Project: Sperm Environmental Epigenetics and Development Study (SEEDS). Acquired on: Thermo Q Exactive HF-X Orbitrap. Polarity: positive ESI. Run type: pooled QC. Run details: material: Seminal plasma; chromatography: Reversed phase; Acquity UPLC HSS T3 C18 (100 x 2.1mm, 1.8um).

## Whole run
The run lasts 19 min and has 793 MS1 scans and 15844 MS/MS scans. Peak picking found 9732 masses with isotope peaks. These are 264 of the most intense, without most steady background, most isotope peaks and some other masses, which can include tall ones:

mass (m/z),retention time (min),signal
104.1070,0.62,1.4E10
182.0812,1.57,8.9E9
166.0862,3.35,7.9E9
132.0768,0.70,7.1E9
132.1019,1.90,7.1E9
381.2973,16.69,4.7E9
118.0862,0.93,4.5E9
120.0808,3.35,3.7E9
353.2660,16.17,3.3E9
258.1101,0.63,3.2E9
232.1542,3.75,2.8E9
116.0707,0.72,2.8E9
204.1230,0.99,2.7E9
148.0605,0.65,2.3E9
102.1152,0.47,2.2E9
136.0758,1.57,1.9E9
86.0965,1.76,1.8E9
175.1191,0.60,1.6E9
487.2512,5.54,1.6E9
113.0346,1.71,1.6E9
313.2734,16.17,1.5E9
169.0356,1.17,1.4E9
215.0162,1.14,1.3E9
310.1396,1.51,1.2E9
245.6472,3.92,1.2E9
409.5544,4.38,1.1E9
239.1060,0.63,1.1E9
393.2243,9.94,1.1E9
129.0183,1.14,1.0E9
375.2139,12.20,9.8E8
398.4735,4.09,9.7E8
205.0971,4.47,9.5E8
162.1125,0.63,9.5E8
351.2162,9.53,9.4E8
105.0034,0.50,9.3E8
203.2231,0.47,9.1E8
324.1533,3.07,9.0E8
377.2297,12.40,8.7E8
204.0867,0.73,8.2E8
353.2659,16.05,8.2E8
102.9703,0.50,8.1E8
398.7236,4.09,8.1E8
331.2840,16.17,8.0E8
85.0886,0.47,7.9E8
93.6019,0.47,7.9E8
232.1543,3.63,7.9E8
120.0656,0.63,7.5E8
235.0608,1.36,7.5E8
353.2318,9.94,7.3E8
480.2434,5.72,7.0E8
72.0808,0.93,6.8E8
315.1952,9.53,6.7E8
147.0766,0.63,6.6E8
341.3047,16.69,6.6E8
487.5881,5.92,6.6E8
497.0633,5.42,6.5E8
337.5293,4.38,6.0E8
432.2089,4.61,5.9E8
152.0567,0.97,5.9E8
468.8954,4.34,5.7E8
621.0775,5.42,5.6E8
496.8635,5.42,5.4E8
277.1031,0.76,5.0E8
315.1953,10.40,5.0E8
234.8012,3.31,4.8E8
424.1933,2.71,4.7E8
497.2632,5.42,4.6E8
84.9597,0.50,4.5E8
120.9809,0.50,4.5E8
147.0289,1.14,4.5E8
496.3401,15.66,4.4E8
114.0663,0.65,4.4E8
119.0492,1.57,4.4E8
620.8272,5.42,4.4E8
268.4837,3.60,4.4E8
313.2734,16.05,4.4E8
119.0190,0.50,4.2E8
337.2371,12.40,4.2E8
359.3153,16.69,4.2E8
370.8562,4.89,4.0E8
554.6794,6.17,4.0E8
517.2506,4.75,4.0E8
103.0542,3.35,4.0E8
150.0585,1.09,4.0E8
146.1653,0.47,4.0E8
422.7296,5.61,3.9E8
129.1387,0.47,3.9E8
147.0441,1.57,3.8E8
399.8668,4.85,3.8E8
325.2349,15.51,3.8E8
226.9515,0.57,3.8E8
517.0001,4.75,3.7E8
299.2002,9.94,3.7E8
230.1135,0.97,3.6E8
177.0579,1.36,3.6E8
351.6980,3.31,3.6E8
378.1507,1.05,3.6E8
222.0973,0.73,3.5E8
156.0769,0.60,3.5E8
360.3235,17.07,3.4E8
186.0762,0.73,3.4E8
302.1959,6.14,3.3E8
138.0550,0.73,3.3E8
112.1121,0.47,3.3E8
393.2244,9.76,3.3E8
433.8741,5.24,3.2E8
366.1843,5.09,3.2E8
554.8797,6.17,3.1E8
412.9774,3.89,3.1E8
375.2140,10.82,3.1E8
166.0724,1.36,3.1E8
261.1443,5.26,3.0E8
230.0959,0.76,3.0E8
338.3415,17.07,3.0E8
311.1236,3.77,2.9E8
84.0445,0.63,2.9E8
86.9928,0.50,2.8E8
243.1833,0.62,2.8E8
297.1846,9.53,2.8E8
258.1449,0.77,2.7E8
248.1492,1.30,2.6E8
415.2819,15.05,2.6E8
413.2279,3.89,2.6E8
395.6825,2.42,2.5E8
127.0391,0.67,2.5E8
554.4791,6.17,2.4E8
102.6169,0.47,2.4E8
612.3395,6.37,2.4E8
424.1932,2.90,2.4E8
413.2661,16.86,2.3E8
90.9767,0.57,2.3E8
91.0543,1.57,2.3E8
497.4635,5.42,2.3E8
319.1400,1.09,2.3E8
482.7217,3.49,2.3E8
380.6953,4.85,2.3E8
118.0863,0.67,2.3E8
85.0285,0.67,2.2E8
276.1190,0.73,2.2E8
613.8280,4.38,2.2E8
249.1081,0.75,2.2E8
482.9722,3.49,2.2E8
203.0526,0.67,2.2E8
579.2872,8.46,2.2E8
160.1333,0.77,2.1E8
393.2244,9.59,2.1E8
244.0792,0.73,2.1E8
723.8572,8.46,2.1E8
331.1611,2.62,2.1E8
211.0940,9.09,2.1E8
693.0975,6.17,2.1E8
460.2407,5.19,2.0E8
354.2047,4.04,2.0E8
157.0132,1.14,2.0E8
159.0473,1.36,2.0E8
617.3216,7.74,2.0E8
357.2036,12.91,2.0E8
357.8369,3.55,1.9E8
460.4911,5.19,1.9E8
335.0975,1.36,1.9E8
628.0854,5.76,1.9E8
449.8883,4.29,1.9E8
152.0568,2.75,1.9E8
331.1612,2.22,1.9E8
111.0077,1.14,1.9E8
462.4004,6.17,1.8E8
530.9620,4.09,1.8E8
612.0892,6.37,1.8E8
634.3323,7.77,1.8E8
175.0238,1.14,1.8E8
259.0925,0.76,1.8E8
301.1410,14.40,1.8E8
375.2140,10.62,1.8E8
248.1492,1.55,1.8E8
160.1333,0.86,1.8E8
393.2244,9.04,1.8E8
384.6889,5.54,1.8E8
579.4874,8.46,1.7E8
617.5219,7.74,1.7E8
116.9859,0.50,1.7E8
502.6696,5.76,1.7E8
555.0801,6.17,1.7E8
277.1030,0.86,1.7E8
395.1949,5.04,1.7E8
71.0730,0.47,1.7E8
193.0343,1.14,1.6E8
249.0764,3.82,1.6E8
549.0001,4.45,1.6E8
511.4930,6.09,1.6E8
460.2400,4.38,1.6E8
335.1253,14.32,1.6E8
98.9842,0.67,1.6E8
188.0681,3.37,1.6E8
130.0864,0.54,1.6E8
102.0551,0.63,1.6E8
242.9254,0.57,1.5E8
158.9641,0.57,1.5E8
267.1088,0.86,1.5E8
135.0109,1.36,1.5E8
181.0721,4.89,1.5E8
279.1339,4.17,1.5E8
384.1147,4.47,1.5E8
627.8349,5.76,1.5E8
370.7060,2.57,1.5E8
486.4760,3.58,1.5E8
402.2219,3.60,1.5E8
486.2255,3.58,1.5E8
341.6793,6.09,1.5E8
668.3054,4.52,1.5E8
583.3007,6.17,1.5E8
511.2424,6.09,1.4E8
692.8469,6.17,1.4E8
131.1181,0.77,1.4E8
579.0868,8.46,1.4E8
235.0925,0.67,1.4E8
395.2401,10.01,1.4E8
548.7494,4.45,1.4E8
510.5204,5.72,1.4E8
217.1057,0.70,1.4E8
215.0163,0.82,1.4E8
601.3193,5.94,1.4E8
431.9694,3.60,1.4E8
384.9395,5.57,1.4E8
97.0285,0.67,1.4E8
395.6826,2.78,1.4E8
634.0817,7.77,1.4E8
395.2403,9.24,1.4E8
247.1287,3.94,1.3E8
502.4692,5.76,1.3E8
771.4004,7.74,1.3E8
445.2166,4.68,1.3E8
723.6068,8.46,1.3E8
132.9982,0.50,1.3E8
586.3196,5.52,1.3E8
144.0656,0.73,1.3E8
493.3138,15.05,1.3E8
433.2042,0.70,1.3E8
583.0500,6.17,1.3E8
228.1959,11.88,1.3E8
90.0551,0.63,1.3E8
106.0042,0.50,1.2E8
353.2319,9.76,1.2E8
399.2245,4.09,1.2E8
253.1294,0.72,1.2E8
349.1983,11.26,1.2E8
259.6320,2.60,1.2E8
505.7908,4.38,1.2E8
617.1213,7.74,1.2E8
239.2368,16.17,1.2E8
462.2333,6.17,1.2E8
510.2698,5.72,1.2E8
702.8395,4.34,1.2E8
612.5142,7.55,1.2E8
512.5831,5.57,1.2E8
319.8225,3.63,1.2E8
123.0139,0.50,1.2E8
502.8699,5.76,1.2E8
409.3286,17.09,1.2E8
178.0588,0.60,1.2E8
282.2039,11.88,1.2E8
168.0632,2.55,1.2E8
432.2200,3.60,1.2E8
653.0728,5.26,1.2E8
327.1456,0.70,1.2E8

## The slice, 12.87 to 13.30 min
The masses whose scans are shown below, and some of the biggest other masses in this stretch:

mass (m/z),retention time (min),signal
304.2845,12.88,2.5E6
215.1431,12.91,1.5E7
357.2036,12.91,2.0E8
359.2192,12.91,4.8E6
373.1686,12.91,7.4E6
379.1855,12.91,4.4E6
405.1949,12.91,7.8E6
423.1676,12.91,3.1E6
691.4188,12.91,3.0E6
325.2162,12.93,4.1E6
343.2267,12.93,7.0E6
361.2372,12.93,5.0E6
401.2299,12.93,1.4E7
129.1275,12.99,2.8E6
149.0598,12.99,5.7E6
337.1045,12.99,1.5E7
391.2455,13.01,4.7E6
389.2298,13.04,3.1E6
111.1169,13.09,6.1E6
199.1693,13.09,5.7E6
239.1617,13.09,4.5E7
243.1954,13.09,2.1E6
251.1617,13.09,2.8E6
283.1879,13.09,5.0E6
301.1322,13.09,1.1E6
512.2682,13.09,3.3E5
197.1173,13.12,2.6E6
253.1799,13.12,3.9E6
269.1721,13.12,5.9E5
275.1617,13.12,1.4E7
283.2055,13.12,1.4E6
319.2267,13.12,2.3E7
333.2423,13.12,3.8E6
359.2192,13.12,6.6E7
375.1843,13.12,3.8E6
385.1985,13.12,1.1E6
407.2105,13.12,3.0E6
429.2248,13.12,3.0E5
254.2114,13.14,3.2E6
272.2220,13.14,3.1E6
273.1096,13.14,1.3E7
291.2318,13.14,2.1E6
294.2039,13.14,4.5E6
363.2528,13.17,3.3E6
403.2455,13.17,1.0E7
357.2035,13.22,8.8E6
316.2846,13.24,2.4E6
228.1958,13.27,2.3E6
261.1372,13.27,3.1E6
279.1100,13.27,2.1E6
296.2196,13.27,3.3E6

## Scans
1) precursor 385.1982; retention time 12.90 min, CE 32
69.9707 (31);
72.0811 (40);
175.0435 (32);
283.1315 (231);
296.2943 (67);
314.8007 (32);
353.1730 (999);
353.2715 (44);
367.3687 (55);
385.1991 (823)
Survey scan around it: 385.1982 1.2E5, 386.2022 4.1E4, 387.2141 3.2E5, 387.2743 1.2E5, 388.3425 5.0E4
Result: Composition C21H30NaO5+; not identified further. This ion alone may not settle the call. Estimated probability 0.97.
Fragment ions:
283.1315 C16H20NaO3+ (C5H10O2 lost)
353.1730 C20H26NaO4+ (CH4O lost)
385.1991 C21H30NaO5+ (precursor)

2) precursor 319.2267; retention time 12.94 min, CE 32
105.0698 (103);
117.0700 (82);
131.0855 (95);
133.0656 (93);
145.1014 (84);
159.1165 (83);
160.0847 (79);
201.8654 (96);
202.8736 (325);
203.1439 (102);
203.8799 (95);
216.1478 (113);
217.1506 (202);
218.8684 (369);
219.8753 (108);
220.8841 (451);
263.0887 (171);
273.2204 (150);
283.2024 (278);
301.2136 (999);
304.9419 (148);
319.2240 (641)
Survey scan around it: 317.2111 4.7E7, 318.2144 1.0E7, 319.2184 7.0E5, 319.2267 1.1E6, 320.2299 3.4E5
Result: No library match. No confident formula. Mass differences fit CH2O2 to 273.2204. Small ions: 159.1165 C12H15+, 145.1014 C11H13+, 131.0855 C10H11+, 117.0700 C9H9+, 105.0698 C8H9+.

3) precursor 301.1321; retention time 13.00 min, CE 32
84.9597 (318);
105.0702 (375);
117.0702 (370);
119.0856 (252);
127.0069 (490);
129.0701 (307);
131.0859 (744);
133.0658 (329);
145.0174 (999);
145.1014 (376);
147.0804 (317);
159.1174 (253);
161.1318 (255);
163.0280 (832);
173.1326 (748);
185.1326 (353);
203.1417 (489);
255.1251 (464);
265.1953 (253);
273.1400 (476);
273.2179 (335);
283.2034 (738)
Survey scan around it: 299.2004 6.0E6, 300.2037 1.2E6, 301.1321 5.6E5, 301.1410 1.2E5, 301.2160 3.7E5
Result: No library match. No confident formula. Small ions: 159.1174 C12H15+, 145.1014 C11H13+, 131.0859 C10H11+, 129.0701 C10H9+, 119.0856 C9H11+, 117.0702 C9H9+, 105.0702 C8H9+. The spectrum may be mixed.

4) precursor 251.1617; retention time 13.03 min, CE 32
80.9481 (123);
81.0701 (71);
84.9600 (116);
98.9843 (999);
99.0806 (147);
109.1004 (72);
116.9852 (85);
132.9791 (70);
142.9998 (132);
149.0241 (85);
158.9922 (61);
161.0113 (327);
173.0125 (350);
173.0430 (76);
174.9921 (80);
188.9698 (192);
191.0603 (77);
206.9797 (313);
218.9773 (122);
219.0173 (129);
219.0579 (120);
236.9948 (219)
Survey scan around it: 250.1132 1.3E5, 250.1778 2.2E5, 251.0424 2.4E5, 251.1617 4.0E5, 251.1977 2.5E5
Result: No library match. No confident formula. Small ions: 99.0806 C6H11O+, 81.0701 C6H9+. The spectrum may be mixed.

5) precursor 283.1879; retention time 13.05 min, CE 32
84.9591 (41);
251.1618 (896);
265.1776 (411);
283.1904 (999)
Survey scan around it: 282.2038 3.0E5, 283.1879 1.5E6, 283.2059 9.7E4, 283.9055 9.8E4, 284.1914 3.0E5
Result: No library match. Ranked ion formulas (unconfirmed): C14H28NaO4+, score 0.15. Mass differences fit H2O to 265.1776, CH4O to 251.1618.

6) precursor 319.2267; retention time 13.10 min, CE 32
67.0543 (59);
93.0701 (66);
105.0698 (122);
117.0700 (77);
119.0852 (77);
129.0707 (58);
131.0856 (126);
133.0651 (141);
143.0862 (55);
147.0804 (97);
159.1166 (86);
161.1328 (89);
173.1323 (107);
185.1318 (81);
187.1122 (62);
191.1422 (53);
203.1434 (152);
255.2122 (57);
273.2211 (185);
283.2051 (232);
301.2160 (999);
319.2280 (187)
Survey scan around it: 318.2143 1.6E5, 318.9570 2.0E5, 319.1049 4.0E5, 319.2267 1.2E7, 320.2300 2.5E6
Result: Composition C20H31O3+; not identified further. Estimated probability 1.00.
Fragment ions:
67.0543 C5H7+
93.0701 C7H9+
105.0698 C8H9+
117.0700 C9H9+
119.0852 C9H11+
129.0707 C10H9+ (C10H22O3 lost)
131.0856 C10H11+ (C10H20O3 lost)
133.0651 C9H9O+ (C11H22O2 lost)
143.0862 C11H11+ (C9H20O3 lost)
147.0804 C10H11O+ (C10H20O2 lost)
159.1166 C12H15+ (C8H16O3 lost)
161.1328 C12H17+ (C8H14O3 lost)
173.1323 C13H17+ (C7H14O3 lost)
185.1318 C14H17+ (C6H14O3 lost)
187.1122 C13H15O+ (C7H16O2 lost)
191.1422 C13H19O+ (C7H12O2 lost)
203.1434 C14H19O+ (C6H12O2 lost)
273.2211 C19H29O+ (CH2O2 lost)
283.2051 C20H27O+ (2 H2O lost)
301.2160 C20H29O2+ (H2O lost)
319.2280 C20H31O3+ (precursor)

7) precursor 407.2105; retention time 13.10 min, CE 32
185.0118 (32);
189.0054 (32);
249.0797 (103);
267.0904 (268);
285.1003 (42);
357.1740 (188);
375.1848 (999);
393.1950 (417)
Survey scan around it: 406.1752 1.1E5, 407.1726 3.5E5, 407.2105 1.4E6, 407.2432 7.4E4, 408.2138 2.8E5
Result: Reads as metal adduct ion. Estimated probability 0.52.

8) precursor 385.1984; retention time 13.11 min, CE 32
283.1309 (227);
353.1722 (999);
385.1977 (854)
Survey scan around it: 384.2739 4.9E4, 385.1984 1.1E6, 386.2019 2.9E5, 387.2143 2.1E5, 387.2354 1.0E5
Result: Tentative composition C21H30NaO5+. Estimated probability 0.76.
Possible structures for C21H30O5 [M+Na]+ (probability):
0.15 Eurotiumide G, CCCCCC1OC(OC)c2c3c(cc(O)c2C1OC)C=CC(C)(C)O3
0.85 not listed
Fragment ions:
283.1309 C16H20NaO3+ (C5H10O2 lost)
353.1722 C20H26NaO4+ (CH4O lost)
385.1977 C21H30NaO5+ (precursor)

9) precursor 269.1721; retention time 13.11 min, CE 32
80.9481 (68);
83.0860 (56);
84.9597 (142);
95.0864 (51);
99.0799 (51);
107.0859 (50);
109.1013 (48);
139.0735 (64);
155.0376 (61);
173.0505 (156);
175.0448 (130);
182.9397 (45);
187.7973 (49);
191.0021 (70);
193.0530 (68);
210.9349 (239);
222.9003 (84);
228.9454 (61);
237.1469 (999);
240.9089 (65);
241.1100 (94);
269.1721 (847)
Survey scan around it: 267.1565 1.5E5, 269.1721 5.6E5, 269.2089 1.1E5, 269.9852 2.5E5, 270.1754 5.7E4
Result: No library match. No confident formula. Mass differences fit CH4O to 237.1469. Small ions: 83.0860 C6H11+.

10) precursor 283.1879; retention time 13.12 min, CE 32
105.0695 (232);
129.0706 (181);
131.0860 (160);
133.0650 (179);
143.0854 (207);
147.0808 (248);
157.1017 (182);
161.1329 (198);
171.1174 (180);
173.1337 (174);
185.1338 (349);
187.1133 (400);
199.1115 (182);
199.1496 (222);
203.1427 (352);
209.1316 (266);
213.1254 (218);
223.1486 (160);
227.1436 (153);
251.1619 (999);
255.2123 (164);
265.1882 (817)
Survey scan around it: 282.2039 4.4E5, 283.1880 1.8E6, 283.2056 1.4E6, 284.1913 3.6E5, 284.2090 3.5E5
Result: Tentative composition C14H28NaO4+. This scan alone may not settle the call.

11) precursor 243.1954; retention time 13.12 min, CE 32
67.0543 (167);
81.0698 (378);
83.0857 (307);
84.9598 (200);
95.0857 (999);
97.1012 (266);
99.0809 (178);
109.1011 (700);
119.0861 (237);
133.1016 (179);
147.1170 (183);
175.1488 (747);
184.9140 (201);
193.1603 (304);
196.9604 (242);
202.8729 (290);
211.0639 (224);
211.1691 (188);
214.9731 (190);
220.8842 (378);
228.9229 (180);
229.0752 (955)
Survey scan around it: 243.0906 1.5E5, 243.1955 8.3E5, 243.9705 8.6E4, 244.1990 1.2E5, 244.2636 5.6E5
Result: Composition C14H27O3+; not identified further. Estimated probability 0.99.
Fragment ions:
67.0543 C5H7+ (C9H20O3 lost)
81.0698 C6H9+ (C8H18O3 lost)
83.0857 C6H11+ (C8H16O3 lost)
95.0857 C7H11+ (C7H16O3 lost)
97.1012 C7H13+ (C7H14O3 lost)
99.0809 C6H11O+ (C8H16O2 lost)
109.1011 C8H13+ (C6H14O3 lost)
119.0861 C9H11+
133.1016 C10H13+
147.1170 C11H15+
175.1488 C13H19+
211.1691 C13H23O2+ (CH4O lost)

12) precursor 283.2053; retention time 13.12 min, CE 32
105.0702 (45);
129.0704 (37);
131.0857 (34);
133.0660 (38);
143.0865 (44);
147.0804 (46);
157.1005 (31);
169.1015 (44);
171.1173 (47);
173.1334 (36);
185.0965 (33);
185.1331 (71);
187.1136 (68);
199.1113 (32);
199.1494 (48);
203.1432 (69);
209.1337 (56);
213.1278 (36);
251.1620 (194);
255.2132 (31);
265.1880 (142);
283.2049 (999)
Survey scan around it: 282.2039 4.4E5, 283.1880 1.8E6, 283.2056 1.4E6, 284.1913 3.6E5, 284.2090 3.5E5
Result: Tentative composition C20H27O+. Estimated probability 0.78. The spectrum may be mixed.
Fragment ions:
105.0702 C8H9+ (C12H18O lost)
129.0704 C10H9+ (C10H18O lost)
131.0857 C10H11+ (C10H16O lost)
143.0865 C11H11+ (C9H16O lost)
147.0804 C10H11O+ (C10H16 lost)
157.1005 C12H13+ (C8H14O lost)
169.1015 C13H13+ (C7H14O lost)
171.1173 C13H15+ (C7H12O lost)
173.1334 C13H17+ (C7H10O lost)
185.0965 C13H13O+ (C7H14 lost)
185.1331 C14H17+ (C6H10O lost)
199.1113 C14H15O+ (C6H12 lost)
203.1432 C14H19O+ (C6H8 lost)
213.1278 C15H17O+ (C5H10 lost)
283.2049 C20H27O+ (precursor)

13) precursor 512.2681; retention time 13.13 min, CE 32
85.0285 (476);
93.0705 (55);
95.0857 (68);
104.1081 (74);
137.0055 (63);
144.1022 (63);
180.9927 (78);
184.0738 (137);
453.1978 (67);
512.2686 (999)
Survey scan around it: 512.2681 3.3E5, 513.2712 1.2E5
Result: Tentative composition C26H42NO7S+. This scan alone may not settle the call. Estimated probability 0.71.
Possible structures (probability):
0.17 CC(CCC(=O)NCC(=O)O)C1CCC2C3CC=C4CC(OS(=O)(=O)O)CCC4(C)C3CCC12C as [M+H]+
0.03 CC(CCC(=O)NCC(=O)O)C1CCC2C3C(O)CC4CC(OS(=O)(=O)O)CCC4(C)C3CCC12C as [M+H-H2O]+
0.80 not listed
Fragment ions:
85.0285 C4H5O2+
93.0705 C7H9+
95.0857 C7H11+
137.0055 C7H5OS+
144.1022 C7H14NO2+
512.2686 C26H42NO7S+ (precursor)

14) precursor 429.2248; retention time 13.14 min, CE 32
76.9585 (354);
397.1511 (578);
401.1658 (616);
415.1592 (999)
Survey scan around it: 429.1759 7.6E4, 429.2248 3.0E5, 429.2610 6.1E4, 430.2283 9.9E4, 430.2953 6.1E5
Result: Tentative composition C23H34NaO6+. This ion alone may not settle the call.

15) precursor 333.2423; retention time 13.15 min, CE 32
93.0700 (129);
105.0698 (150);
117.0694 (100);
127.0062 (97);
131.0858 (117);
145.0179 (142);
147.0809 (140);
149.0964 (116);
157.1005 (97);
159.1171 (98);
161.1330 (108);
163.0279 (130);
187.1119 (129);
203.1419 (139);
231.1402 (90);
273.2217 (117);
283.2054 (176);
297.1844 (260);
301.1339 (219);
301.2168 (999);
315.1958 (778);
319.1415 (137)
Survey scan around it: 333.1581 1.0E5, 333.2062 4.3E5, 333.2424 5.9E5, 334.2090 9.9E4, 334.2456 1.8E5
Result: Tentative composition C21H33O3+. Estimated probability 0.63. The spectrum may be mixed.
Fragment ions:
93.0700 C7H9+
105.0698 C8H9+
117.0694 C9H9+
131.0858 C10H11+
147.0809 C10H11O+ (C11H22O2 lost)
149.0964 C10H13O+ (C11H20O2 lost)
157.1005 C12H13+ (C9H20O3 lost)
159.1171 C12H15+ (C9H18O3 lost)
161.1330 C12H17+ (C9H16O3 lost)
187.1119 C13H15O+ (C8H18O2 lost)
273.2217 C19H29O+ (C2H4O2 lost)
283.2054 C20H27O+
301.2168 C20H29O2+ (CH4O lost)

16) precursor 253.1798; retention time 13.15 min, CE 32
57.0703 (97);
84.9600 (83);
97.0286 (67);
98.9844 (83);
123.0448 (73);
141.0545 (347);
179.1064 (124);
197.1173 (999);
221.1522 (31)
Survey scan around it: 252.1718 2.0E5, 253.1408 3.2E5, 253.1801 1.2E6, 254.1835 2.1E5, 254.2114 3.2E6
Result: Ion C15H25O3+, likely [M+H]+ of C15H24O3; structure open. Estimated probability 0.93.
Possible structures for C15H24O3 [M+H]+ (probability):
0.09 5,7-ditert-butyl-8-oxabicyclo[3.2.1]octane-3,6-dione, CC(C)(C)C1C(=O)C2(C(C)(C)C)CC(=O)CC1O2
0.04 CC(C)(C)CC(=O)C=CC=CC(=O)OC(C)(C)C (in silico)
0.87 not listed
Fragment ions:
57.0703 C4H9+ (C11H16O3 lost)
97.0286 C5H5O2+ (C10H20O lost)
123.0448 C7H7O2+ (C8H18O lost)
141.0545 C7H9O3+ (C8H16 lost)
179.1064 C11H15O2+ (C4H10O lost)
197.1173 C11H17O3+ (C4H8 lost)

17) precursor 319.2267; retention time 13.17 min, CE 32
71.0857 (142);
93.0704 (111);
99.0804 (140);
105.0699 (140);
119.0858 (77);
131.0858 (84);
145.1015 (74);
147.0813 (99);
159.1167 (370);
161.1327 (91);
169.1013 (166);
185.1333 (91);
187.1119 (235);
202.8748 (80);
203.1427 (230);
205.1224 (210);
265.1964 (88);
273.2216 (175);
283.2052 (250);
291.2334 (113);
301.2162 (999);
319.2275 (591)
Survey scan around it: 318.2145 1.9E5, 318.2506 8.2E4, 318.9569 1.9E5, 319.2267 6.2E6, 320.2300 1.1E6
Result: Composition C20H31O3+; not identified further. Estimated probability 1.00.
Fragment ions:
71.0857 C5H11+
93.0704 C7H9+
99.0804 C6H11O+
105.0699 C8H9+
119.0858 C9H11+
131.0858 C10H11+ (C10H20O3 lost)
145.1015 C11H13+ (C9H18O3 lost)
147.0813 C10H11O+ (C10H20O2 lost)
159.1167 C12H15+ (C8H16O3 lost)
161.1327 C12H17+ (C8H14O3 lost)
169.1013 C13H13+
185.1333 C14H17+ (C6H14O3 lost)
187.1119 C13H15O+ (C7H16O2 lost)
203.1427 C14H19O+ (C6H12O2 lost)
205.1224 C13H17O2+ (C7H14O lost)
273.2216 C19H29O+ (CH2O2 lost)
283.2052 C20H27O+ (2 H2O lost)
301.2162 C20H29O2+ (H2O lost)
319.2275 C20H31O3+ (precursor)

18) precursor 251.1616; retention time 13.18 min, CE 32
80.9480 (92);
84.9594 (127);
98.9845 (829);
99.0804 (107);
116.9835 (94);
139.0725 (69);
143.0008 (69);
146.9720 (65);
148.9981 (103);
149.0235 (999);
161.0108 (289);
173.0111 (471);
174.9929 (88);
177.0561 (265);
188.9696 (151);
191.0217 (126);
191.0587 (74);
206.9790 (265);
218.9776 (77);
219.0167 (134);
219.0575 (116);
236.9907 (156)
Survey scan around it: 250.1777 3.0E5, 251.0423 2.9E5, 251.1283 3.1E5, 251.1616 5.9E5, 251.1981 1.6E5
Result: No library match. No confident formula. Small ions: 99.0804 C6H11O+. The spectrum may be mixed.

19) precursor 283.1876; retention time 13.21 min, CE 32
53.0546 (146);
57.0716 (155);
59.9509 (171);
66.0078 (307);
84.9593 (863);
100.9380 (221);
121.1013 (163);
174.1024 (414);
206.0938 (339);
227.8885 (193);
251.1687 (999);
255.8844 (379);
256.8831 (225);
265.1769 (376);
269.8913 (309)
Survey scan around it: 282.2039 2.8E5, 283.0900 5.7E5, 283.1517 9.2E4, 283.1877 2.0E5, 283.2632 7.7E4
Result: Tentative composition C14H28NaO4+. This scan alone may not settle the call. Much of the strong signal is not assigned to this ion. The spectrum may be mixed.

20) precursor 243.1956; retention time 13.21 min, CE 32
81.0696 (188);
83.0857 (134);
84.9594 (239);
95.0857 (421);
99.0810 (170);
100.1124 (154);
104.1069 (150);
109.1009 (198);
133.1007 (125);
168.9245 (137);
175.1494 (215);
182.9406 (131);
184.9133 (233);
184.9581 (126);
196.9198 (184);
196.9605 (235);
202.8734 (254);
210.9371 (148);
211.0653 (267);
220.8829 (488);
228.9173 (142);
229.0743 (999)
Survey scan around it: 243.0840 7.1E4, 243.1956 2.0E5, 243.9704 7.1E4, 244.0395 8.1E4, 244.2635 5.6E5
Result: Composition C14H27O3+; not identified further. This scan alone may not settle the call. Much of the strong signal is not assigned to this ion. The spectrum may be mixed.

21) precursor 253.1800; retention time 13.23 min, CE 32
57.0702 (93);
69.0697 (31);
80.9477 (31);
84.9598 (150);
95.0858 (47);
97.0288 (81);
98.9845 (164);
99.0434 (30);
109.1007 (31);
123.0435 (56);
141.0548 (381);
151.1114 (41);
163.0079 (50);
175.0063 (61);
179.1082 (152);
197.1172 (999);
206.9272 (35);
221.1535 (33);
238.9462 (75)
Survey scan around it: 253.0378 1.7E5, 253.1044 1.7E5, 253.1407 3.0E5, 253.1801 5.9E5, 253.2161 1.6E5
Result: Ion C15H25O3+, likely [M+H]+ of C15H24O3; structure open. Estimated probability 0.91.
Possible structures for C15H24O3 [M+H]+ (probability):
0.09 5,7-ditert-butyl-8-oxabicyclo[3.2.1]octane-3,6-dione, CC(C)(C)C1C(=O)C2(C(C)(C)C)CC(=O)CC1O2
0.04 CC(C)(C)CC(=O)C=CC=CC(=O)OC(C)(C)C (in silico)
0.87 not listed
Fragment ions:
57.0702 C4H9+ (C11H16O3 lost)
95.0858 C7H11+ (C8H14O3 lost)
97.0288 C5H5O2+ (C10H20O lost)
123.0435 C7H7O2+ (C8H18O lost)
141.0548 C7H9O3+ (C8H16 lost)
151.1114 C10H15O+ (C5H10O2 lost)
197.1172 C11H17O3+ (C4H8 lost)

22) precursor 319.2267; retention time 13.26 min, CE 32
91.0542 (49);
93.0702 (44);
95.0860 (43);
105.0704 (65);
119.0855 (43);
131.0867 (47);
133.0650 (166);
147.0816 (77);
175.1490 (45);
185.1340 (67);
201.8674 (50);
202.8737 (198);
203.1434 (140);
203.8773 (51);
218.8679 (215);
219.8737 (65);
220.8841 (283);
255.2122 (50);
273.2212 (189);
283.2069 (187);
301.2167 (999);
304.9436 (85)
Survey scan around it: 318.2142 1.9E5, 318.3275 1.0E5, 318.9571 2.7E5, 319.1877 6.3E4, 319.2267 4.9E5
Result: Composition C20H31O3+; not identified further. Estimated probability 1.00.
Possible structures (probability):
0.46 PGB1, CCCCCC(O)C=CC1=C(CCCCCCC(=O)O)C(=O)CC1 as [M+H-H2O]+
0.12 alprostadil, CCCCCC(O)C=CC1C(O)CC(=O)C1CCCCCCC(=O)O as [M+H-2H2O]+
0.10 CCCCCC(O)C=CC1=C(CCCCCCC(=O)O)CCC1=O as [M+H-H2O]+
0.04 CCCCCC1C(=O)C=CC1C=CC(O)CCCCCCC(=O)O as [M+H-H2O]+
0.03 CCCCCC1=C(C=CC(O)CCCCCCC(=O)O)C(=O)CC1 as [M+H-H2O]+
0.25 not listed
Fragment ions:
91.0542 C7H7+
93.0702 C7H9+
95.0860 C7H11+
105.0704 C8H9+
119.0855 C9H11+
133.0650 C9H9O+ (C11H22O2 lost)
175.1490 C13H19+ (C7H12O3 lost)
203.1434 C14H19O+ (C6H12O2 lost)
273.2212 C19H29O+ (CH2O2 lost)
283.2069 C20H27O+ (2 H2O lost)
301.2167 C20H29O2+ (H2O lost)

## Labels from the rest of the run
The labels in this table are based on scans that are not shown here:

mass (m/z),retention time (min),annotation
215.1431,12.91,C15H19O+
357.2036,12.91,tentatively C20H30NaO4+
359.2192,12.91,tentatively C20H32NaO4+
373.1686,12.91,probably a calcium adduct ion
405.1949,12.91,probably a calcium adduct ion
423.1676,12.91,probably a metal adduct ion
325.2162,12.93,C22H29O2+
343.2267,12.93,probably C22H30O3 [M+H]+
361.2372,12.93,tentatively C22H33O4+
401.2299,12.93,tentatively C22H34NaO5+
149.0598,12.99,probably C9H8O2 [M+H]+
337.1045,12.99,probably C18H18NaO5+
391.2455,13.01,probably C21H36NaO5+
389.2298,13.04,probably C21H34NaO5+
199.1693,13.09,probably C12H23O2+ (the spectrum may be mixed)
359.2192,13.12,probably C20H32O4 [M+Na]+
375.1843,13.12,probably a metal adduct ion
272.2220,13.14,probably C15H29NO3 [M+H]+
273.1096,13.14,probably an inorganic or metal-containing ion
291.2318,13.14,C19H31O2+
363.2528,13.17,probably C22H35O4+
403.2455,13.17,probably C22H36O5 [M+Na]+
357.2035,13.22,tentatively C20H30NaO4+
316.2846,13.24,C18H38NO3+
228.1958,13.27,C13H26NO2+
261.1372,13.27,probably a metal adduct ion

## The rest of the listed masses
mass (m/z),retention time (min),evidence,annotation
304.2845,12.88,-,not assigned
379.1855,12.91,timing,probably [M+2Na-H]+ of the molecule that gives 357.2036 (tentatively C20H30O4)
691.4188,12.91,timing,probably [2M+Na]+ of the molecule that gives 357.2036 (tentatively C20H30O4)
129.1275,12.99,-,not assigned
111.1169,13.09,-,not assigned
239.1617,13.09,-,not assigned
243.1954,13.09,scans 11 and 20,C14H27O3+
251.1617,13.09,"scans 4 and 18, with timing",probably an in-source fragment of the molecule that gives 283.1879 (tentatively C14H28NaO4+)
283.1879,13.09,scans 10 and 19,tentatively C14H28NaO4+
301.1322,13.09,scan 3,not assigned
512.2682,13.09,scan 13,tentatively C26H42NO7S+
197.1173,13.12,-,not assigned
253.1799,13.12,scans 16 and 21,probably C15H24O3 [M+H]+
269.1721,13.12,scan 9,not assigned
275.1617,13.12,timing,probably [M+Na]+ of the molecule that gives 253.1799 (C15H24O3)
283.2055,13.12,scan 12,tentatively C20H27O+ (the spectrum may be mixed)
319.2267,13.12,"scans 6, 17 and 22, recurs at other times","C20H31O3+ (perhaps background, or a peak's tail)"
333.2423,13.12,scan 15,tentatively C21H33O3+ (the spectrum may be mixed)
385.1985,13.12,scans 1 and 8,probably C21H30NaO5+
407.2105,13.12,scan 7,probably a metal adduct ion
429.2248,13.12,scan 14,tentatively C23H34NaO6+
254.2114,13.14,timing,probably [M+H-H2O]+ of the molecule that gives 272.2220 (C15H29NO3)
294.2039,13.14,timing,probably [M+Na]+ of the molecule that gives 272.2220 (C15H29NO3)
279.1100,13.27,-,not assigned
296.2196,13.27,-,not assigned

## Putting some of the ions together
- At 12.91 min, 3 masses probably come from one molecule, C20H30O4: 357.2036 [M+Na]+, 379.1855 [M+2Na-H]+ and 691.4188 [2M+Na]+.
- At 13.12 min, 2 masses probably come from one molecule, C15H24O3: 253.1799 [M+H]+ and 275.1617 [M+Na]+.
- At 13.14 min, 3 masses probably come from one molecule, C15H29NO3: 272.2220 [M+H]+, 294.2039 [M+Na]+ and 254.2114 [M+H-H2O]+.